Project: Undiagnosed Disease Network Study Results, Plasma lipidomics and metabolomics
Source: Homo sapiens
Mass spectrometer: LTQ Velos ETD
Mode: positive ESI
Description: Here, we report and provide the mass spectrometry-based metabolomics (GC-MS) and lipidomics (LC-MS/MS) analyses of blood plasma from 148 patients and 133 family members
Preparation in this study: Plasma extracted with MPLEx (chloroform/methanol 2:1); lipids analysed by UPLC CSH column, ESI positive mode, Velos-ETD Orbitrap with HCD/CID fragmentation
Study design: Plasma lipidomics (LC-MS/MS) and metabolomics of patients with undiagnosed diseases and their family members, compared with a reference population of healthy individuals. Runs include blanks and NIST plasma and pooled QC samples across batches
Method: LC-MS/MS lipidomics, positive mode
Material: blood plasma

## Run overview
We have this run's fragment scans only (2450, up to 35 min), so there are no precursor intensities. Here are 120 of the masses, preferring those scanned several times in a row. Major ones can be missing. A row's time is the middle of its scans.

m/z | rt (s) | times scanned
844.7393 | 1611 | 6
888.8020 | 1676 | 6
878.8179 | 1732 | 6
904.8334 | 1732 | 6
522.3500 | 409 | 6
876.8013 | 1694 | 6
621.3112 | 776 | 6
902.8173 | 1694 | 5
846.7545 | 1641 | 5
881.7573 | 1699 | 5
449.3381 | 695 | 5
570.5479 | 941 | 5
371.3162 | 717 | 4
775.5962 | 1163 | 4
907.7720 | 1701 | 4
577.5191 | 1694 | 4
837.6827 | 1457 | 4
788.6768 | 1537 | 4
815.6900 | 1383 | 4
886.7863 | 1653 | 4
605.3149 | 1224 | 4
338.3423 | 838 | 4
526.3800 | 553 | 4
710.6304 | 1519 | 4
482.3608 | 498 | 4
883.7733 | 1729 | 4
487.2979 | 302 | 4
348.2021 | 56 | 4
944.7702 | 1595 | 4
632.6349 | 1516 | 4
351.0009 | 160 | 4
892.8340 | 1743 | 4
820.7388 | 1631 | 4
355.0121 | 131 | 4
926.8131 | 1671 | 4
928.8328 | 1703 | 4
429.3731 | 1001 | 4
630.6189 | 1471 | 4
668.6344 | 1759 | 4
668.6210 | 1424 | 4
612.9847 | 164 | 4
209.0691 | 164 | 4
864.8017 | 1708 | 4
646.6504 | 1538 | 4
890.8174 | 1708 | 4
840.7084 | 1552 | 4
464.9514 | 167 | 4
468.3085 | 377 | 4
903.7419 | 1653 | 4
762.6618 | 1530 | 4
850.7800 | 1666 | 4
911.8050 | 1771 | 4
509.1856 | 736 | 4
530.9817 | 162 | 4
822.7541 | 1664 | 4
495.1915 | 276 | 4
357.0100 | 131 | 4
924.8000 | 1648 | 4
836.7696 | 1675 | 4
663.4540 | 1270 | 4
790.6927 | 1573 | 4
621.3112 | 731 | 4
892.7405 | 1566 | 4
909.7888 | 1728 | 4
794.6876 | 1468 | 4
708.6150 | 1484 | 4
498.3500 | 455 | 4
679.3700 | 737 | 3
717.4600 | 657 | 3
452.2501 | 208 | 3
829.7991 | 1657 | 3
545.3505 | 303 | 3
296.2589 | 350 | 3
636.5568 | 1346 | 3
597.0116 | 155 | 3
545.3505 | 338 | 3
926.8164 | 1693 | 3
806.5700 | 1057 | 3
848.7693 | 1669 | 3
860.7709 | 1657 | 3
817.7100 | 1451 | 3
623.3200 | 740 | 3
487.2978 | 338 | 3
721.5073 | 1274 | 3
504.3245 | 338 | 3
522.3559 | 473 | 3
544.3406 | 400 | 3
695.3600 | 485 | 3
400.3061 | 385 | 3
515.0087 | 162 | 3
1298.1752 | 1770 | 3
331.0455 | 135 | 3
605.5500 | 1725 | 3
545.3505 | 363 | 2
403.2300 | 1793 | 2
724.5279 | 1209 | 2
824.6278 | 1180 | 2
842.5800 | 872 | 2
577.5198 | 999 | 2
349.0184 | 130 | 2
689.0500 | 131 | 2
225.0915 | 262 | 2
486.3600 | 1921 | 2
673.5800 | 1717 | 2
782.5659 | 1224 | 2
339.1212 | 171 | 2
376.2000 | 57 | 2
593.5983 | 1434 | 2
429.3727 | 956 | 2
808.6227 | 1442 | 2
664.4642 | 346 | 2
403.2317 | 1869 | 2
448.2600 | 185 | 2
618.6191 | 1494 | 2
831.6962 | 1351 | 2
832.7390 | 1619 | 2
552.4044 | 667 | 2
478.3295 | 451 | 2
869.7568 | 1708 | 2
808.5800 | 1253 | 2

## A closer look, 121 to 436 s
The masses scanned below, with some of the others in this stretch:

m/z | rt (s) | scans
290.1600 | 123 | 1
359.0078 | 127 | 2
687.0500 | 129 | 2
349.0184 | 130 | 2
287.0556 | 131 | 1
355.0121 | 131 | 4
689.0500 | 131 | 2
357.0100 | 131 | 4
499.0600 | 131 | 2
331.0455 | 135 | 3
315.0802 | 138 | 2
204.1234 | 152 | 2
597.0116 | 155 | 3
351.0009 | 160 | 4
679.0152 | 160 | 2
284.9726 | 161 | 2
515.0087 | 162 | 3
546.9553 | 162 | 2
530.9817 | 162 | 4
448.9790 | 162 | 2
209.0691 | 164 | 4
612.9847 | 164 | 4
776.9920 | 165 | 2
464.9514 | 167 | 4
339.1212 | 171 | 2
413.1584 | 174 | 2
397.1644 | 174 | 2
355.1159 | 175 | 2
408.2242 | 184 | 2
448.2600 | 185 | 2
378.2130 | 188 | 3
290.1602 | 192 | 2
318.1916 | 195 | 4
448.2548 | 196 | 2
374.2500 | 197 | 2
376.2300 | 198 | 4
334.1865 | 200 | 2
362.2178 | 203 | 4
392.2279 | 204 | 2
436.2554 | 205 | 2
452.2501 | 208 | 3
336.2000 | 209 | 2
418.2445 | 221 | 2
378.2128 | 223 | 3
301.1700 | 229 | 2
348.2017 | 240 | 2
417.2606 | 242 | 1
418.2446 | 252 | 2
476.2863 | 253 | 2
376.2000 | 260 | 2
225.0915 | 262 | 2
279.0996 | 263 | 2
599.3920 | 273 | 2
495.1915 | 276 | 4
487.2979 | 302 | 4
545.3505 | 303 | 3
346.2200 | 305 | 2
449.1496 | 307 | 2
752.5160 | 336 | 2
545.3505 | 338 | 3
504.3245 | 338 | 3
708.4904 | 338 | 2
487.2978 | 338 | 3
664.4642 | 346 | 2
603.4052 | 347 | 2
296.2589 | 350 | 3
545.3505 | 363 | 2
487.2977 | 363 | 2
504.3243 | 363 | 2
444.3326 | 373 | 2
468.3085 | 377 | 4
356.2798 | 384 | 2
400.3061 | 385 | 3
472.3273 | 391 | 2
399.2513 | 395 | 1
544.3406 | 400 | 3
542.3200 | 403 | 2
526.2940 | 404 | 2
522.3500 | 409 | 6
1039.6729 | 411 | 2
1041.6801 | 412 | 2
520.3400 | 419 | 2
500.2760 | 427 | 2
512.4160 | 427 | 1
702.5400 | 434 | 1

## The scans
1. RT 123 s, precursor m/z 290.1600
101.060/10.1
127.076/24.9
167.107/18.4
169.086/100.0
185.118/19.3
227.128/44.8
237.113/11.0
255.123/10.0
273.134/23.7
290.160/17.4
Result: C13H24NO6+; most likely C13H20O6 as [M+NH4]+. No structure assigned.
Annotated peaks: 101.060 C5H9O2+ (C8H15NO4 lost); 127.076 C7H11O2+ (C6H13NO4 lost); 167.107 C10H15O2+ (C3H9NO4 lost); 169.086 C9H13O3+ (C4H11NO3 lost); 185.118 C10H17O3+ (C3H7NO3 lost); 227.128 C12H19O4+ (CH5NO2 lost); 237.113 C13H17O4+ (2 H2O + NH3 lost); 255.123 C13H19O5+ (H2O + NH3 lost); 273.134 C13H21O6+ (NH3 lost); 290.160 precursor
Chance of each structure for C13H20O6 [M+NH4]+: 6,8-dioxotridecanedioic acid, O=C(O)CCCCC(=O)CC(=O)CCCCC(=O)O: 0.05; CCC1CC(=O)OC(C)CC(=O)OC(C)CC(=O)O1: 0.03; CC(C)(CC(=O)CC(=O)CC(C)(C)C(=O)O)C(=O)O (in silico): 0.03; something else: 0.89

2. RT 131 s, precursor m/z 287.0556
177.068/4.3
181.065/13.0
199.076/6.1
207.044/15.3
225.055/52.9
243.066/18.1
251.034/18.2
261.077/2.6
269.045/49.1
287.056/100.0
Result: Formula only (level 4): ion C15H11O6+; adduct uncertain.
Annotated peaks: 181.065 C13H9O+ (C2H2O5 lost); 199.076 C13H11O2+ (C2O4 lost); 225.055 C14H9O3+ (CH2O3 lost); 243.066 C14H11O4+ (CO2 lost); 269.045 C15H9O5+ (H2O lost); 287.056 precursor

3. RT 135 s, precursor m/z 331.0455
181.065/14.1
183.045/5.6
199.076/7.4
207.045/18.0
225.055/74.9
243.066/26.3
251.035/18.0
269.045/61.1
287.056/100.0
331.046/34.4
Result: Formula only (level 4): ion C16H11O8+; adduct uncertain.
Annotated peaks: 181.065 C13H9O+ (C3H2O7 lost); 183.045 C12H7O2+ (C4H4O6 lost); 199.076 C13H11O2+ (C3O6 lost); 225.055 C14H9O3+ (C2H2O5 lost); 243.066 C14H11O4+ (C2O4 lost); 269.045 C15H9O5+ (CH2O3 lost); 287.056 C15H11O6+ (CO2 lost); 331.046 precursor

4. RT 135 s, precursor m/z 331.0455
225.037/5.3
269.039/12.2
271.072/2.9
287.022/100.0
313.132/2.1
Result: Ranked ion formulas (unconfirmed): C11H16NaO8S+, score 0.15. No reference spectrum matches.

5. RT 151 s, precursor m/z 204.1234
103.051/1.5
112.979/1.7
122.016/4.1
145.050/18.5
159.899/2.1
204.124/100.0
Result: The ion is C9H18NO4+.
Annotated peaks: 145.050 C6H9O4+ (C3H9N lost); 204.124 precursor

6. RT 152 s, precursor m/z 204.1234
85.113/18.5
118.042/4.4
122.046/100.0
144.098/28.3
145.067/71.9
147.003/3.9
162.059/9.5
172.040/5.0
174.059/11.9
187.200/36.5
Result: The ion is C9H18NO4+. This scan alone may not settle the call. Some main peaks are unassigned, so the spectrum may be mixed.

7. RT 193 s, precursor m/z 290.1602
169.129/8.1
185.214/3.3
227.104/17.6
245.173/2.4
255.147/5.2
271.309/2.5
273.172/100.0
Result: The ion is C13H24NO6+. This scan alone may not settle the call. Some main peaks are unassigned, so the spectrum may be mixed.

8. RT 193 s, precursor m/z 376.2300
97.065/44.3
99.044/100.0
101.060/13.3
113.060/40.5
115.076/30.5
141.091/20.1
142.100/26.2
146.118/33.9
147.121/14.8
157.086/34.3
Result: Ranked ion formulas (unconfirmed): C16H35NNaO7+, score 0.80. If right, neutral C16H35NO7, [M+Na]+. Under C16H35NNaO7+: peaks explained: 157.086 C8H13O3+, 146.118 C7H16NO2+, 141.091 C8H13O2+, 115.076 C6H11O2+, 113.060 C6H9O2+, 101.060 C5H9O2+, 99.044 C5H7O2+, 97.065 C6H9O+. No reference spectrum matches.

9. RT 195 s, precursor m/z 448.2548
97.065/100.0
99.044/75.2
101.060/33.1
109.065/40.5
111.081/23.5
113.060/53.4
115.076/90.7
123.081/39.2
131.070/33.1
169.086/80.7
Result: Best ion formula, uncertain: C21H38NO9+.
Annotated peaks: 97.065 C6H9O+; 99.044 C5H7O2+; 101.060 C5H9O2+; 109.065 C7H9O+; 111.081 C7H11O+; 113.060 C6H9O2+; 115.076 C6H11O2+; 123.081 C8H11O+; 131.070 C6H11O3+; 169.086 C9H13O3+

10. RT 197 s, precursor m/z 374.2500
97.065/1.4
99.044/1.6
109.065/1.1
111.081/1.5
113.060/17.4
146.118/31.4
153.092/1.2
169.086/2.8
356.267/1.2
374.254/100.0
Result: Low-mass fragments fit 146.118 C7H16NO2+, 113.060 C6H9O2+. Formula: undetermined. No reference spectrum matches.

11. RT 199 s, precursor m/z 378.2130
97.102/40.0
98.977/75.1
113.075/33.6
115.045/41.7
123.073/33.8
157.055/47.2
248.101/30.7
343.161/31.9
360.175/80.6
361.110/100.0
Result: Best ion formula, uncertain: C17H32NO8+. This scan alone may not settle the call. Some main peaks are unassigned, so the spectrum may be mixed.

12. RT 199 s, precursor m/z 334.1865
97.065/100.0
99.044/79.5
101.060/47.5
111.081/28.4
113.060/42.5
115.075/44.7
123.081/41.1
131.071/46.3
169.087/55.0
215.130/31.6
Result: The ion is C15H28NO7+. This scan alone may not settle the call.
Annotated peaks: 97.065 C6H9O+; 99.044 C5H7O2+; 101.060 C5H9O2+; 111.081 C7H11O+; 113.060 C6H9O2+; 115.075 C6H11O2+; 123.081 C8H11O+; 131.071 C6H11O3+; 169.087 C9H13O3+ (C6H15NO4 lost); 215.130 C14H17NO+•

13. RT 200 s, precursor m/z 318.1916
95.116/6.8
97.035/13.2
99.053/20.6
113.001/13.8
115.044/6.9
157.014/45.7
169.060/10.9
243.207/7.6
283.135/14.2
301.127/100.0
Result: The ion is C15H28NO6+. This scan alone may not settle the call. Some main peaks are unassigned, so the spectrum may be mixed.

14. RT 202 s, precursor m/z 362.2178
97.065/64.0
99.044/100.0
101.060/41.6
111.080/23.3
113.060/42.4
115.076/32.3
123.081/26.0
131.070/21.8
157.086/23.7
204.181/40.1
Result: C17H32NO7+; most likely C17H28O7 as [M+NH4]+. No structure assigned.
Annotated peaks: 97.065 C6H9O+; 99.044 C5H7O2+; 101.060 C5H9O2+; 111.080 C7H11O+; 113.060 C6H9O2+; 115.076 C6H11O2+; 123.081 C8H11O+; 131.070 C6H11O3+; 157.086 C8H13O3+

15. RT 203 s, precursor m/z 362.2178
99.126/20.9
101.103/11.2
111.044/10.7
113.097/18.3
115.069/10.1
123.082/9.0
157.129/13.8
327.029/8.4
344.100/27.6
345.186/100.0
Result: The ion is C17H32NO7+. This scan alone may not settle the call.

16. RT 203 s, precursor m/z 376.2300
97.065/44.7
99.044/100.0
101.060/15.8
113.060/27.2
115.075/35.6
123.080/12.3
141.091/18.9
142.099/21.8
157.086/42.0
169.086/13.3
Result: Ranked ion formulas (unconfirmed): C16H35NNaO7+, score 0.78. If right, neutral C16H35NO7, [M+Na]+. Under C16H35NNaO7+: assigned product ions: 169.086 C9H13O3+, 157.086 C8H13O3+, 141.091 C8H13O2+, 123.080 C8H11O+, 115.075 C6H11O2+, 113.060 C6H9O2+, 101.060 C5H9O2+, 99.044 C5H7O2+, 97.065 C6H9O+. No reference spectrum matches.

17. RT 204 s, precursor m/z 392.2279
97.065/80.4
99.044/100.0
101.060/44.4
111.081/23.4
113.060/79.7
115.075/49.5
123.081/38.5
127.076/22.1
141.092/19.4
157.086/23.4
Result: Best ion formula, uncertain: C18H34NO8+.
Annotated peaks: 97.065 C6H9O+; 99.044 C5H7O2+; 101.060 C5H9O2+; 111.081 C7H11O+; 113.060 C6H9O2+; 115.075 C6H11O2+; 123.081 C8H11O+; 127.076 C7H11O2+; 141.092 C8H13O2+; 157.086 C8H13O3+

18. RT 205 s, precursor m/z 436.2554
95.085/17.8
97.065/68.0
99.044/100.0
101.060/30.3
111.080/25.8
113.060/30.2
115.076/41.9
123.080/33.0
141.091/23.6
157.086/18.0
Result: C20H38NO9+; most likely C20H34O9 as [M+NH4]+. No structure assigned. This scan alone may not settle the call.
Annotated peaks: 95.085 C7H11+; 97.065 C6H9O+; 99.044 C5H7O2+; 101.060 C5H9O2+; 111.080 C7H11O+; 113.060 C6H9O2+; 115.076 C6H11O2+; 123.080 C8H11O+; 141.091 C8H13O2+; 157.086 C8H13O3+

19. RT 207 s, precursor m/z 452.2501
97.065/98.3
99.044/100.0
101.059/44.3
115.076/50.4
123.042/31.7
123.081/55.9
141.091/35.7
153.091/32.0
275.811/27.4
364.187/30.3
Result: Low-mass fragments fit 141.091 C8H13O2+, 123.081 C8H11O+, 115.076 C6H11O2+, 99.044 C5H7O2+. Formula: undetermined. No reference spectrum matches.

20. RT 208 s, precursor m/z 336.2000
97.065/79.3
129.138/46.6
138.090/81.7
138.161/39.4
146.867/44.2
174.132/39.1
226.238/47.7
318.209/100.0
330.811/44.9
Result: Best ion formula, uncertain: C15H30NO7+. This scan alone may not settle the call.

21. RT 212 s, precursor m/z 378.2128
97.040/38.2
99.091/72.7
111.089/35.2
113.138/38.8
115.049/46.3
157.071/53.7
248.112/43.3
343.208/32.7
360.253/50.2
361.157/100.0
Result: Best ion formula, uncertain: C17H32NO8+. This scan alone may not settle the call. Some main peaks are unassigned, so the spectrum may be mixed.

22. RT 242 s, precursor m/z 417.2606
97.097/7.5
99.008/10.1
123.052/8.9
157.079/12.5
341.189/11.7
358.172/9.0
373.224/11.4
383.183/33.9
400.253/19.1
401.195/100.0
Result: Best ion formula, uncertain: C23H38NaO5+. Some main peaks are unassigned, so the spectrum may be mixed.

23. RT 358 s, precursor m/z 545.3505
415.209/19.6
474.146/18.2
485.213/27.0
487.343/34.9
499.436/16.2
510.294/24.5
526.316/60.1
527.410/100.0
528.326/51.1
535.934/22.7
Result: Losses from the precursor: NH3 to 528.326. Formula: undetermined. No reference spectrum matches.

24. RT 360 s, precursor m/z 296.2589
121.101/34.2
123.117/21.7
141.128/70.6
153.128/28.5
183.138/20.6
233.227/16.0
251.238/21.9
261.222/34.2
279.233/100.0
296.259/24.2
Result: The ion is C18H34NO2+.
Annotated peaks: 121.101 C9H13+ (C9H21NO2 lost); 123.117 C9H15+ (C9H19NO2 lost); 141.128 C9H17O+ (C9H17NO lost); 153.128 C10H17O+ (C8H17NO lost); 183.138 C11H19O2+ (C7H15N lost); 233.227 C17H29+ (CH5NO2 lost); 251.238 C17H31O+ (CH3NO lost); 261.222 C18H29O+ (H2O + NH3 lost); 279.233 C18H31O2+ (NH3 lost); 296.259 precursor

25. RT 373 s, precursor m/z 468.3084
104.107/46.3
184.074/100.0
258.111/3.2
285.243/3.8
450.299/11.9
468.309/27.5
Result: lysophosphatidylcholine; LPC 14:0; C22H46NO7P; [M+H]+.
Annotated peaks: 104.107 C5H14NO+; 184.074 C5H15NO4P+; 450.299 C22H45NO6P+ (H2O lost); 468.309 precursor

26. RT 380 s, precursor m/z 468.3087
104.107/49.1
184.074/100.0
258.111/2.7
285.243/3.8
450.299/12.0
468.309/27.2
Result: Lipid: LPC 14:0 (C22H46NO7P, [M+H]+).
Annotated peaks: 104.107 C5H14NO+; 184.074 C5H15NO4P+; 450.299 C22H45NO6P+ (H2O lost); 468.309 precursor

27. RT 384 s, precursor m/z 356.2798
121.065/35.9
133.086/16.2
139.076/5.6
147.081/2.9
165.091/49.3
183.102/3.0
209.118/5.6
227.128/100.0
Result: The ion is C20H38NO4+. Class: Benzene and substituted derivatives.
Annotated peaks: 121.065 C8H9O+; 139.076 C8H11O2+; 165.091 C10H13O2+; 227.128 C12H19O4+ (C8H19N lost)

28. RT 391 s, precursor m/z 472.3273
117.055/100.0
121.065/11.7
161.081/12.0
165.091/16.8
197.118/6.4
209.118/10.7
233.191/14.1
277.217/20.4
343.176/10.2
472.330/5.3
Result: C25H46NO7+; most likely C25H42O7 as [M+NH4]+. No structure assigned. Class: Benzene and substituted derivatives.
Annotated peaks: 117.055 C5H9O3+; 121.065 C8H9O+; 161.081 C7H13O4+; 165.091 C10H13O2+; 197.118 C11H17O3+; 209.118 C12H17O3+; 233.191 C16H25O+; 277.217 C18H29O2+ (C7H17NO5 lost); 343.176 C17H27O7+ (C8H19N lost); 472.330 precursor
Chance of each structure for C25H42O7 [M+NH4]+: COC(=O)COCCOCCOCCOCCOc1ccc(C(C)(C)CC(C)(C)C)cc1 (in silico): 0.21; CCCCCCCCc1ccc(OCCOCCOCCOCCOCC(=O)OC)cc1: 0.04; something else: 0.75

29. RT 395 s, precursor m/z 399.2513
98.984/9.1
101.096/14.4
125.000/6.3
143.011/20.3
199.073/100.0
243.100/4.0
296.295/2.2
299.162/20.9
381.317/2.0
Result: Level 3: C18H39O7P | [M+H]+ | Tri(butoxyethyl)phosphate or isomer | O(CCCC)CCOP(=O)(OCCOCCCC)OCCOCCCC.
Annotated peaks: 98.984 H4O4P+; 101.096 C6H13O+; 125.000 C2H6O4P+; 143.011 C2H8O5P+; 199.073 C6H16O5P+; 243.100 C8H20O6P+ (C10H20O lost); 299.162 C12H28O6P+ (C6H12O lost)

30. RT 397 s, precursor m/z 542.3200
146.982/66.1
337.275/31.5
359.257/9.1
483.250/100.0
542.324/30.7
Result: C26H50NNaO7P+; most likely C26H50NO7P as [M+Na]+. No structure assigned.
Annotated peaks: 146.982 C2H5NaO4P+; 337.275 C21H37O3+; 359.257 C21H36NaO3+ (C5H14NO4P lost); 483.250 C23H41NaO7P+ (C3H9N lost); 542.324 precursor

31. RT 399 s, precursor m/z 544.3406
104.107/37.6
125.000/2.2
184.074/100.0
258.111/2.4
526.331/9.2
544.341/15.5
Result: Level 3: LPC 20:4 | C28H50NO7P | [M+H]+.
Annotated peaks: 104.107 C5H14NO+; 184.074 C5H15NO4P+; 526.331 C28H49NO6P+ (H2O lost); 544.341 precursor

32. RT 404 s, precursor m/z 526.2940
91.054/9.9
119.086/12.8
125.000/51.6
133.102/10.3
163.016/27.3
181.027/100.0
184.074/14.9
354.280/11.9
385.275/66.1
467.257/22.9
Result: The ion is C27H45NO7P+. Class: Glycerophospholipids.
Annotated peaks: 91.054 C7H7+; 119.086 C9H11+; 125.000 C2H6O4P+; 133.102 C10H13+; 163.016 C5H8O4P+; 181.027 C5H10O5P+; 184.074 C5H15NO4P+; 354.280 C24H36NO+ (C3H9O6P lost); 385.275 C25H37O3+ (C2H8NO4P lost); 467.257 C25H40O6P+ (C2H5NO lost)

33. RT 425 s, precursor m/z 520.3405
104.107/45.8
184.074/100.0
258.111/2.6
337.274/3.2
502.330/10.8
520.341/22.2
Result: LPC 18:2, C26H50NO7P, [M+H]+; lysophosphatidylcholine by its class-specific fragments.
Annotated peaks: 104.107 C5H14NO+; 184.074 C5H15NO4P+; 502.330 C26H49NO6P+ (H2O lost); 520.341 precursor

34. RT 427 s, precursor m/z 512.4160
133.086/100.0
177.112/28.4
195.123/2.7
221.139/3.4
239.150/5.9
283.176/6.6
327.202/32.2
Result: C26H58NO8+; most likely C26H54O8 as [M+NH4]+. No structure assigned. Class: Organooxygen compounds.
Annotated peaks: 133.086 C6H13O3+; 177.112 C8H17O4+; 239.150 C10H23O6+; 283.176 C12H27O7+; 327.202 C14H31O8+ (C12H27N lost)
Chance of each structure for C26H54O8 [M+NH4]+: Dodecylheptaglycol, CCCCCCCCCCCCOCCOCCOCCOCCOCCOCCOCCO: 0.38; CCCCCCCCCCC(C)OCCOCCOCCOCCOCCOCCOCCO (in silico): 0.04; CCCCCCCC(CCCC)OCCOCCOCCOCCOCCOCCOCCO: 0.04; something else: 0.54

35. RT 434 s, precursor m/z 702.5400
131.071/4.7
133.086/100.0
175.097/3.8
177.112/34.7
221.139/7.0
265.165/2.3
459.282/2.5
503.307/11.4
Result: C35H76NO12+; most likely C35H72O12 as [M+NH4]+. No structure assigned. Class: Organooxygen compounds.
Annotated peaks: 131.071 C6H11O3+; 133.086 C6H13O3+; 177.112 C8H17O4+; 221.139 C10H21O5+; 503.307 C22H47O12+ (C13H29N lost)
Chance of each structure for C35H72O12 [M+NH4]+: CCCCCCCCCCCCCOCCOCCOCCOCCOCCOCCOCCOCCOCCOCCOCCO: 0.26; CC(C)CCCCCCCCCCOCCOCCOCCOCCOCCOCCOCCOCCOCCOCCOCCO: 0.11; something else: 0.63

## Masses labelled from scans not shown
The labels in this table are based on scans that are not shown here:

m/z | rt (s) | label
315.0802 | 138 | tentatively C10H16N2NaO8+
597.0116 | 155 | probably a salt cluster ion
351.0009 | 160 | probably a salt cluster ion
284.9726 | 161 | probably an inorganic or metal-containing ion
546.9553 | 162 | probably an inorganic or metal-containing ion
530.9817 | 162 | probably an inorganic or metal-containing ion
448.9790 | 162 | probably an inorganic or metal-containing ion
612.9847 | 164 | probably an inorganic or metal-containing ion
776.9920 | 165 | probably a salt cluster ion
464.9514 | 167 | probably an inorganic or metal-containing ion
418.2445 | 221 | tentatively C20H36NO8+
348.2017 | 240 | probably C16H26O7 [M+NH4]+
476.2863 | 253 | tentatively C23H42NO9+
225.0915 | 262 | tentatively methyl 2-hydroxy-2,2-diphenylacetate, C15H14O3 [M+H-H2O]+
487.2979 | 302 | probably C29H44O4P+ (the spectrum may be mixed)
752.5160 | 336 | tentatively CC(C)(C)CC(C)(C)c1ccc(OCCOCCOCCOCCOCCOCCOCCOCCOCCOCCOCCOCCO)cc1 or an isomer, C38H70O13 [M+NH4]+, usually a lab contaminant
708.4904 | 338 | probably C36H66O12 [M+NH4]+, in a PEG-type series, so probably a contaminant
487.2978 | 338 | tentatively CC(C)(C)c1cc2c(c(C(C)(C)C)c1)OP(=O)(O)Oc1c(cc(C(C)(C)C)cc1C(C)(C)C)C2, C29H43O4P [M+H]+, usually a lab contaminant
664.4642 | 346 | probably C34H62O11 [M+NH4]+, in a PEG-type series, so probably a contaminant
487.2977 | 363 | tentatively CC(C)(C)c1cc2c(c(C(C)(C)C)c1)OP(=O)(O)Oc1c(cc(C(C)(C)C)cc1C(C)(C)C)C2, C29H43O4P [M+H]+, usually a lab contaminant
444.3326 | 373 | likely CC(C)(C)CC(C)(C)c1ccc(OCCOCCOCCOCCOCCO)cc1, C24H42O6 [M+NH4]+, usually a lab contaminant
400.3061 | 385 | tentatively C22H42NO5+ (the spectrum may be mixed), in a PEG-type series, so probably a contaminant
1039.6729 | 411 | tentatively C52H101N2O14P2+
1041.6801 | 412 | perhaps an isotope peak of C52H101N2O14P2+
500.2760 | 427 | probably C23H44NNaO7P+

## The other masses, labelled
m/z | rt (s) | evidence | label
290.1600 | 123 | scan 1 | probably C13H20O6 [M+NH4]+
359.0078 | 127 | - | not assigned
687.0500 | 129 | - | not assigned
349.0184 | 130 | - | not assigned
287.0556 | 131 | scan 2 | C15H11O6+
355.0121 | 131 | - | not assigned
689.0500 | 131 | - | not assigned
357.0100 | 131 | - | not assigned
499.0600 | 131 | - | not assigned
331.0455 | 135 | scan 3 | C16H11O8+
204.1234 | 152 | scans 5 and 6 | C9H18NO4+
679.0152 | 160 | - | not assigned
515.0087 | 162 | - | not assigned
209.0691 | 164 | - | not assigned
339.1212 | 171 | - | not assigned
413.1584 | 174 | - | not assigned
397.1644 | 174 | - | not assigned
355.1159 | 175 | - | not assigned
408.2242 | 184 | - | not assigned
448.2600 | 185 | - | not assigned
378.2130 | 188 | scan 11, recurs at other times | tentatively C17H32NO8+ (the spectrum may be mixed) (perhaps background, or a peak's tail)
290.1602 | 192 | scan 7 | probably C13H24NO6+ (the spectrum may be mixed)
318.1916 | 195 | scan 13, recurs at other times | probably C15H28NO6+ (the spectrum may be mixed) (perhaps background, or a peak's tail)
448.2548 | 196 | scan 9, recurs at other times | tentatively C21H38NO9+ (perhaps background, or a peak's tail)
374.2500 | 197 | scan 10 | not assigned
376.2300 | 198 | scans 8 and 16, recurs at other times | not assigned (perhaps background, or a peak's tail)
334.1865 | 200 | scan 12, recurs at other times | probably C15H28NO7+ (perhaps background, or a peak's tail)
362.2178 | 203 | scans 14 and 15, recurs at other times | probably C17H28O7 [M+NH4]+ (perhaps background, or a peak's tail)
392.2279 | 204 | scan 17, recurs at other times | tentatively C18H34NO8+ (perhaps background, or a peak's tail)
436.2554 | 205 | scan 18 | probably C20H34O9 [M+NH4]+
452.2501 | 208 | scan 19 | not assigned
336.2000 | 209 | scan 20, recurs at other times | tentatively C15H30NO7+ (perhaps background, or a peak's tail)
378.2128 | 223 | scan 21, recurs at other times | tentatively C17H32NO8+ (the spectrum may be mixed) (perhaps background, or a peak's tail)
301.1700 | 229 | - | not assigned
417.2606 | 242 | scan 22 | tentatively C23H38NaO5+ (the spectrum may be mixed)
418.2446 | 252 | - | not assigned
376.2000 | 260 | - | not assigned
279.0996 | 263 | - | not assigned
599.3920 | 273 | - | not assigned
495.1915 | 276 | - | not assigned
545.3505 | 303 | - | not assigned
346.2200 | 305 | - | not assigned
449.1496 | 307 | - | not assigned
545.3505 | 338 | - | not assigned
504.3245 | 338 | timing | probably [M+NH4]+ of the molecule that gives 487.2978 (C29H43O4P), usually a lab contaminant
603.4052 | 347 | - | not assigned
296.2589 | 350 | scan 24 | C18H34NO2+
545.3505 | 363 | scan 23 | not assigned
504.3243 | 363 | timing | probably [M+NH4]+ of the molecule that gives 487.2977 (C29H43O4P), usually a lab contaminant
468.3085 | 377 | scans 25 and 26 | LPC 14:0, C22H46NO7P [M+H]+
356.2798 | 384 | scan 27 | C20H38NO4+, in a PEG-type series, so probably a contaminant
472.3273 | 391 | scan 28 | probably C25H42O7 [M+NH4]+
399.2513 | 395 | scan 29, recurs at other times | tentatively Tri(butoxyethyl)phosphate or an isomer, C18H39O7P [M+H]+, usually a lab contaminant (perhaps background, or a peak's tail)
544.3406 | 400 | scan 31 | LPC 20:4, C28H50NO7P [M+H]+
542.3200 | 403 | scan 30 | probably C26H50NO7P [M+Na]+
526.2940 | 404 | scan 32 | C27H45NO7P+
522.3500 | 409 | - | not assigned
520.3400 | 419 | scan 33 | LPC 18:2, C26H50NO7P [M+H]+
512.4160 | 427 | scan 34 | probably C26H54O8 [M+NH4]+
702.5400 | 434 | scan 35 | probably C35H72O12 [M+NH4]+

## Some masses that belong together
- At 338 s, 2 masses probably come from one molecule, tentatively CC(C)(C)c1cc2c(c(C(C)(C)C)c1)OP(=O)(O)Oc1c(cc(C(C)(C)C)cc1C(C)(C)C)C2 (C29H43O4P), usually a lab contaminant: 487.2978 [M+H]+ and 504.3245 [M+NH4]+.
- At 363 s, 2 masses probably come from one molecule, tentatively CC(C)(C)c1cc2c(c(C(C)(C)C)c1)OP(=O)(O)Oc1c(cc(C(C)(C)C)cc1C(C)(C)C)C2 (C29H43O4P), usually a lab contaminant: 487.2977 [M+H]+ and 504.3243 [M+NH4]+.